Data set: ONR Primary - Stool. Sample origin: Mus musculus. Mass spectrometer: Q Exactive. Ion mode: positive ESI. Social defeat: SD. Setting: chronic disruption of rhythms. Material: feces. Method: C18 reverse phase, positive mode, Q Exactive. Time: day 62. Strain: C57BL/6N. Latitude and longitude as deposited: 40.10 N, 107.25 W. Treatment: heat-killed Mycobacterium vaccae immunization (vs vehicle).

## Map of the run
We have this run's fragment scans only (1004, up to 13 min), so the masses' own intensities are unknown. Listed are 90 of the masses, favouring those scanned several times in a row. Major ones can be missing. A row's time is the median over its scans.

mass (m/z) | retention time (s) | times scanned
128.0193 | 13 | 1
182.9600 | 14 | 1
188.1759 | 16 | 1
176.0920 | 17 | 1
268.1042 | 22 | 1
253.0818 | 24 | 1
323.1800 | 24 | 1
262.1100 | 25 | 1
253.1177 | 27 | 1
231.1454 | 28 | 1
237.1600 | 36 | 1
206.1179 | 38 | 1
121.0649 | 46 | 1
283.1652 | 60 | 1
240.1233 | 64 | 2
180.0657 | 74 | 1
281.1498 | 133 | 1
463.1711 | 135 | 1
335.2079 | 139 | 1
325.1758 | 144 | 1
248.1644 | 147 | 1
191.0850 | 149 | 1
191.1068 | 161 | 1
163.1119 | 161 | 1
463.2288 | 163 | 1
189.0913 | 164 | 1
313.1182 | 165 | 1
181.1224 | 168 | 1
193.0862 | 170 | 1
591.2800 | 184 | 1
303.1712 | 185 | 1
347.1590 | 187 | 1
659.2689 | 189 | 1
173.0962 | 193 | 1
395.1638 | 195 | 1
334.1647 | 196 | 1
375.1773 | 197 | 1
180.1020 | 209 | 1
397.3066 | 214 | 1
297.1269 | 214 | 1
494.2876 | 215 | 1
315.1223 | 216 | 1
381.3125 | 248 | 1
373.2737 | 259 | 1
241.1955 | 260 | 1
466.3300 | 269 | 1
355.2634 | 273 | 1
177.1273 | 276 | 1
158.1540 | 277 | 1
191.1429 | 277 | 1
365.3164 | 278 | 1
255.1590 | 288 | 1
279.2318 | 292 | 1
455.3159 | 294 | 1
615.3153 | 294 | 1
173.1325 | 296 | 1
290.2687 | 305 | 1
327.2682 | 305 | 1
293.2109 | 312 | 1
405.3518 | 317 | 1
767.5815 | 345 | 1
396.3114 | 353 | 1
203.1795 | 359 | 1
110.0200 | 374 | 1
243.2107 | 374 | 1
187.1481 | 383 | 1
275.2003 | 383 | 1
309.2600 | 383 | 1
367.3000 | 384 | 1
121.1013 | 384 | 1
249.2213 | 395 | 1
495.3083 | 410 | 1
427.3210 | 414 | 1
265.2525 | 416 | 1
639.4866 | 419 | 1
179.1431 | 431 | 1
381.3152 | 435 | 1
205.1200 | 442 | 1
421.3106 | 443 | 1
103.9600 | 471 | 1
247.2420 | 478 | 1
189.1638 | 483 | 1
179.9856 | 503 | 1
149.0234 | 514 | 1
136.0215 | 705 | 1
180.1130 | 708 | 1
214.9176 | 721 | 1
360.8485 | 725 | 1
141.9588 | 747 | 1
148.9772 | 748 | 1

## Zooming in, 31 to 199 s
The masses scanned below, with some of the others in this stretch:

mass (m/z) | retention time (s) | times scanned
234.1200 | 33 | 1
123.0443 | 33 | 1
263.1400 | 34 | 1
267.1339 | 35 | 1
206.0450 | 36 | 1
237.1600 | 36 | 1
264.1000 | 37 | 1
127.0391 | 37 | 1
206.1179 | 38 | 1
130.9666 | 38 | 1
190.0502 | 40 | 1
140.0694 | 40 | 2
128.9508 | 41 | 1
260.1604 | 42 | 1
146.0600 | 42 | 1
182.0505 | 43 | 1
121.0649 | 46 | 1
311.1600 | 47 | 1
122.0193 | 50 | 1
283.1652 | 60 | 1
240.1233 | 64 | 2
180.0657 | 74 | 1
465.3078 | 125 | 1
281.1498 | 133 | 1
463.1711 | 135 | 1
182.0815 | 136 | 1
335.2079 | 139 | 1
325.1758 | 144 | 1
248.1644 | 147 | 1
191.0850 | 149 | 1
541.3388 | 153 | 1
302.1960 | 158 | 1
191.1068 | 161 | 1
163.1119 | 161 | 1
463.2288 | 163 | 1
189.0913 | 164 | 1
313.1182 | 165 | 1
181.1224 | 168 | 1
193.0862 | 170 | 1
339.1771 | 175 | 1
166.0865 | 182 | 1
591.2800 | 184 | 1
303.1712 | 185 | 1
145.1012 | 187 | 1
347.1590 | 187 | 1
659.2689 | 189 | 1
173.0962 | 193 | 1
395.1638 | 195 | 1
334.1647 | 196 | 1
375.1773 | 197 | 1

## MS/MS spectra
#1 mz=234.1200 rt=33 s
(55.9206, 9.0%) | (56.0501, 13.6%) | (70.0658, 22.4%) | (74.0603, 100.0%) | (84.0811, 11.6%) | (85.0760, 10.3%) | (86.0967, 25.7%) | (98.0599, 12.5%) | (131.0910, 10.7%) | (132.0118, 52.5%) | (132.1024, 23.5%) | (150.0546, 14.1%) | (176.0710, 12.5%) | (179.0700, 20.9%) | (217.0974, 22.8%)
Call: Small ions: 132.1024 C6H14NO2+, 98.0599 C5H8NO+, 86.0967 C5H12N+, 85.0760 C4H9N2+, 84.0811 C5H10N+, 74.0603 C3H8NO+, 70.0658 C4H8N+, 56.0501 C3H6N+. Often a marker: 86.0967 (leucine or isoleucine immonium), 70.0658 (proline immonium); isomers are possible.

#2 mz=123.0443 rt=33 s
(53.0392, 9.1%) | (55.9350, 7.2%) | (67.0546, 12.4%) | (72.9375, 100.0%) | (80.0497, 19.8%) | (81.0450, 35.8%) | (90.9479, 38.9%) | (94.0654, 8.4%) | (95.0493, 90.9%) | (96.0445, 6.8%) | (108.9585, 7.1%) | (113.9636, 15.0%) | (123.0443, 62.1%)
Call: Ion C7H7O2+, likely [M+H]+ of C7H6O2; structure open.

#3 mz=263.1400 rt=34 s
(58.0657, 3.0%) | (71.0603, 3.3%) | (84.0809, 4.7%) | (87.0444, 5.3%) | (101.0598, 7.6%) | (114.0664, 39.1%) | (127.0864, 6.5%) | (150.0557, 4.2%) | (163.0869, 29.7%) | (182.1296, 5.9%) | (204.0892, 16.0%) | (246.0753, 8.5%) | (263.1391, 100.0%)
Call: Small ions: 127.0864 C6H11N2O+, 114.0664 C4H8N3O+, 101.0598 C5H9O2+, 87.0444 C4H7O2+, 84.0809 C5H10N+, 71.0603 C3H7N2+, 58.0657 C3H8N+.

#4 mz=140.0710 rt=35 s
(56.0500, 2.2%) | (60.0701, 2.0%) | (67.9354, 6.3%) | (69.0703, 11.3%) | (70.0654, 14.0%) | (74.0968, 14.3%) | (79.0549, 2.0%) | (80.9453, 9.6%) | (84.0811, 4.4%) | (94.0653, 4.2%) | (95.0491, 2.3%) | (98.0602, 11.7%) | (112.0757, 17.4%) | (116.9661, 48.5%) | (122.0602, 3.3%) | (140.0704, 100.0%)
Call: Ion formula C7H10NO2+; adduct and structure open.

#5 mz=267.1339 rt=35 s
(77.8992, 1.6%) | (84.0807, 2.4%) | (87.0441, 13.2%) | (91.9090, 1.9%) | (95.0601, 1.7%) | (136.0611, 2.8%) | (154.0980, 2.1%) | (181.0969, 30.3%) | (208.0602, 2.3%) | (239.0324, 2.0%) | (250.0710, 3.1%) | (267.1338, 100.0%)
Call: Ion C13H19N2O4+, likely [M+H]+ of C13H18N2O4; structure open. (p = 0.70).
Fragment ions: 84.0807 C5H10N+ | 87.0441 C4H7O2+ | 95.0601 C5H7N2+ | 136.0611 C4H10NO4+ | 181.0969 C9H13N2O2+ | 208.0602 C10H10NO4+ | 267.1338 precursor

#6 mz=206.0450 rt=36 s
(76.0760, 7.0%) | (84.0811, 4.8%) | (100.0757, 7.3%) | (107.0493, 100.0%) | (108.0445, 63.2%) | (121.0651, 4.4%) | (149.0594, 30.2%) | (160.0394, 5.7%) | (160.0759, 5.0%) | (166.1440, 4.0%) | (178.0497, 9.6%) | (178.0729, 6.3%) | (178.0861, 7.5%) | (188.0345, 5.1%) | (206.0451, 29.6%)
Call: Best ion formula, uncertain: C10H8NO4+. (p = 0.88).
Fragment ions: 107.0493 C7H7O+ | 108.0445 C6H6NO+ | 160.0394 C9H6NO2+ | 178.0497 C9H8NO3+ | 188.0345 C10H6NO3+ | 206.0451 precursor
Chance of each structure for C10H7NO4 [M+H]+: xanthurenic acid, O=C(O)c1cc(O)c2cccc(O)c2n1, p=42% | something else, p=58%

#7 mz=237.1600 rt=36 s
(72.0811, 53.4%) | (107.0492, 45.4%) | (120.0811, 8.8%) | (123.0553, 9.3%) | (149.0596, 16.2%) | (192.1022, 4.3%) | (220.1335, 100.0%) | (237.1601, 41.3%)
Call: [M+H]+ of C13H20N2O2; best candidate, uncertain: N-(4-aminobutyl)-3-(4-hydroxyphenyl)propanimidic acid, NCCCCNC(=O)CCc1ccc(O)cc1. (p = 0.63).
Fragment ions: 72.0811 C4H10N+ | 107.0492 C7H7O+ | 120.0811 C8H10N+ | 123.0553 C6H7N2O+ | 149.0596 C9H9O2+ | 192.1022 C11H14NO2+ | 220.1335 C13H18NO2+ | 237.1601 precursor
Chance of each structure for C13H20N2O2 [M+H]+: N-(4-aminobutyl)-3-(4-hydroxyphenyl)propanimidic acid, NCCCCNC(=O)CCc1ccc(O)cc1, p=63% | N-(4-aminobutyl)-3-(2-hydroxyphenyl)propanamide, NCCCCNC(=O)CCc1ccccc1O, p=4% | something else, p=33%

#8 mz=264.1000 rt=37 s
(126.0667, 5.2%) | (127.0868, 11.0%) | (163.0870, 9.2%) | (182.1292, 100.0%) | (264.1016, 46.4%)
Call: Small ions: 127.0868 C6H11N2O+, 126.0667 C5H8N3O+.

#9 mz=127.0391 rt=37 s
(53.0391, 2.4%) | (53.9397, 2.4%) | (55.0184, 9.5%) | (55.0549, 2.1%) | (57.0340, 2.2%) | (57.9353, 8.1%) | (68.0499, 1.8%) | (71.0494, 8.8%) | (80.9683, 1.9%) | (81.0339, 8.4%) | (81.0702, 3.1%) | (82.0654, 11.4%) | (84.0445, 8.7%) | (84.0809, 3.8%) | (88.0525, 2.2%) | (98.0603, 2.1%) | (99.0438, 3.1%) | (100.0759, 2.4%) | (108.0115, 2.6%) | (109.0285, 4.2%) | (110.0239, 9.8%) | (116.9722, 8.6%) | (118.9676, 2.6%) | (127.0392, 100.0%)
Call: Precursor loses H2O to 109.0285, CO to 99.0438, CH2O2 to 81.0339, C2H2O3 to 53.0391. Small ions: 109.0285 C6H5O2+, 81.0339 C5H5O+, 71.0494 C4H7O+, 57.0340 C3H5O+, 55.0549 C4H7+, 55.0184 C3H3O+, 53.0391 C4H5+.

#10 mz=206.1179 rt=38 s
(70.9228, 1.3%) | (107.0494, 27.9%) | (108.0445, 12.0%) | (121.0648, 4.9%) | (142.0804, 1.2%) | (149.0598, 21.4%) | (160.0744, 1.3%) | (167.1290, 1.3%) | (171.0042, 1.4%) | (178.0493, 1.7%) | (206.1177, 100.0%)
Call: Ion C12H16NO2+, likely [M+H]+ of C12H15NO2; structure open. (p = 0.72).
Fragment ions: 107.0494 C7H7O+ | 108.0445 C6H6NO+ | 121.0648 C8H9O+ | 149.0598 C9H9O2+ | 206.1177 precursor
Chance of each structure for C12H15NO2 [M+H]+: N-cyclopropyl-3-(4-hydroxyphenyl)propanamide, O=C(CCc1ccc(O)cc1)NC1CC1, p=46% | something else, p=54%

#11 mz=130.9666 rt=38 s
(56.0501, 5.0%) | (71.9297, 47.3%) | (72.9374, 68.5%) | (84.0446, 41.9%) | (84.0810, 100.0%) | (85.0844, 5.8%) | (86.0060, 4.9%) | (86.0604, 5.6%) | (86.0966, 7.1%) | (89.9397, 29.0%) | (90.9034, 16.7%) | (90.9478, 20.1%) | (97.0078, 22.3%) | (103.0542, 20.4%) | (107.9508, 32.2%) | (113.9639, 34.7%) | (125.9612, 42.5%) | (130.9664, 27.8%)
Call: Likely inorganic or metal-containing ion. (p = 0.80)

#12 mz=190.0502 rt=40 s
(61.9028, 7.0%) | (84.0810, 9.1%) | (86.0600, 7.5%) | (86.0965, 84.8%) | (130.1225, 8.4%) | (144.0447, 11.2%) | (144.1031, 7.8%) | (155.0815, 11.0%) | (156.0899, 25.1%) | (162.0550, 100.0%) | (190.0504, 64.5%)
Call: Ion C10H8NO3+, likely [M+H]+ of C10H7NO3; structure open.

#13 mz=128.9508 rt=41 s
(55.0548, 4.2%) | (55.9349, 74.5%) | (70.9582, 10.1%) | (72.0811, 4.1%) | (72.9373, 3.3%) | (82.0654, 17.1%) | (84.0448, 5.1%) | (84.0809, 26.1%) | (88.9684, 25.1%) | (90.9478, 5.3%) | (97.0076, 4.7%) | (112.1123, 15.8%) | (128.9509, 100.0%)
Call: Likely inorganic or metal-containing ion. (p = 0.80)

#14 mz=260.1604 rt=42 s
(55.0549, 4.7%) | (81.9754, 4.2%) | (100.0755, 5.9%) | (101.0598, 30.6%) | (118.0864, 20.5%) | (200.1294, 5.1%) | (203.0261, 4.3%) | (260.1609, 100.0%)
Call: Ion C11H22N3O4+, likely [M+H]+ of C11H21N3O4; structure open. (p = 0.76).
Fragment ions: 55.0549 C4H7+ | 100.0755 C5H10NO+ | 101.0598 C5H9O2+ | 118.0864 C5H12NO2+ | 260.1609 precursor

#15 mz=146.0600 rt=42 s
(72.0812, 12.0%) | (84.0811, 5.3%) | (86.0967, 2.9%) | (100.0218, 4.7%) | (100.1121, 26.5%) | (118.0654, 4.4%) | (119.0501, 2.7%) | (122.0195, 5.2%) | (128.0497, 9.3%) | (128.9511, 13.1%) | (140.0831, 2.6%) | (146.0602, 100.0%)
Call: Ion formula C9H8NO+; adduct and structure open.

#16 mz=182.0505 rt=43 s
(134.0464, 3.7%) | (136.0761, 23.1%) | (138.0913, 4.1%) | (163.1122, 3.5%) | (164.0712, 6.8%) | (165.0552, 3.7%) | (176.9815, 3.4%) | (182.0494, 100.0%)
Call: Precursor loses CH4S to 134.0464. Small ions: 136.0761 C8H10NO+, 134.0464 C5H4N5+. Often a marker: 136.0761 (tyrosine immonium); isomers are possible.

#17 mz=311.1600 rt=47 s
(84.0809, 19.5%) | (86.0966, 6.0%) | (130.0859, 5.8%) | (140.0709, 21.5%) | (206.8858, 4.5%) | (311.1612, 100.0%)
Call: Best ion formula, uncertain: C15H23N2O5+. (p = 0.81).
Fragment ions: 84.0809 C5H10N+ | 86.0966 C5H12N+ | 130.0859 C6H12NO2+ | 140.0709 C7H10NO2+ | 311.1612 precursor

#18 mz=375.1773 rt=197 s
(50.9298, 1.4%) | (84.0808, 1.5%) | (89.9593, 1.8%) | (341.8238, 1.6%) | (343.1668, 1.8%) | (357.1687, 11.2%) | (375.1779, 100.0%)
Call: Small ions: 84.0808 C5H10N+.

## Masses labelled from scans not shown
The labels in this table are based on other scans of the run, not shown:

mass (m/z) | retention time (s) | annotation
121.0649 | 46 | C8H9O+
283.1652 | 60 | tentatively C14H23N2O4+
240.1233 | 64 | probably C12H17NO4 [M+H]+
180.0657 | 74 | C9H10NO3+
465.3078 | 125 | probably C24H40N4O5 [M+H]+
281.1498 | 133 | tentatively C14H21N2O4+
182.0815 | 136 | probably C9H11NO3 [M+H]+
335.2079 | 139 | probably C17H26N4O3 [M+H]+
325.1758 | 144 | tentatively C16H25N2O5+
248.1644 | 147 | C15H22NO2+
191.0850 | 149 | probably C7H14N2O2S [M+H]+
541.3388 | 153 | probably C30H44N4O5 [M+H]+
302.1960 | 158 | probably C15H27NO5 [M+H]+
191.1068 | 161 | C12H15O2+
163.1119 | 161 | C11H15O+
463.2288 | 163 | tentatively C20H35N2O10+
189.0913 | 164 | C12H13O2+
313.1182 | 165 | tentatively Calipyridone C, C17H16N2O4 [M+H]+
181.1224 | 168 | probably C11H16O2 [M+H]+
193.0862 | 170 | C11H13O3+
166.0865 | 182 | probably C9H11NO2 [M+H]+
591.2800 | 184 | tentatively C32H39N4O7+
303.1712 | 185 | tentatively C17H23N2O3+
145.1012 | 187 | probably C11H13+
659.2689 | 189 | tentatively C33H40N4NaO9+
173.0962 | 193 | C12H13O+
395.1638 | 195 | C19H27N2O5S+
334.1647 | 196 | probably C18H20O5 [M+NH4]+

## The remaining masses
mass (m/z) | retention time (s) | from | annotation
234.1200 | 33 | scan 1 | unknown
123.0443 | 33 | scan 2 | probably C7H6O2 [M+H]+
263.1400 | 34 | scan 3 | unknown
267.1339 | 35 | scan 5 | probably C13H18N2O4 [M+H]+
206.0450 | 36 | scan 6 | tentatively C10H8NO4+
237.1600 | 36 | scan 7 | tentatively N-(4-aminobutyl)-3-(4-hydroxyphenyl)propanimidic acid, C13H20N2O2 [M+H]+
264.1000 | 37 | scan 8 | unknown
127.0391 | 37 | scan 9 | unknown
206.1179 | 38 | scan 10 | probably C12H15NO2 [M+H]+
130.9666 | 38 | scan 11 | probably an inorganic or metal-containing ion
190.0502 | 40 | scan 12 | probably C10H7NO3 [M+H]+
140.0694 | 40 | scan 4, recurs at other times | probably C7H10NO2+ (perhaps background, or a peak's tail)
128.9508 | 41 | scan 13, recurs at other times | probably an inorganic or metal-containing ion (perhaps background, or a peak's tail)
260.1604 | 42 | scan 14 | probably C11H21N3O4 [M+H]+
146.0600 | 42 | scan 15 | probably C9H8NO+
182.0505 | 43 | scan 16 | unknown
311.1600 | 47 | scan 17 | tentatively C15H23N2O5+
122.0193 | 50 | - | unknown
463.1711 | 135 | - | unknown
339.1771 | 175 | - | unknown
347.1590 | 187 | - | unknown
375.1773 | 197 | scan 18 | unknown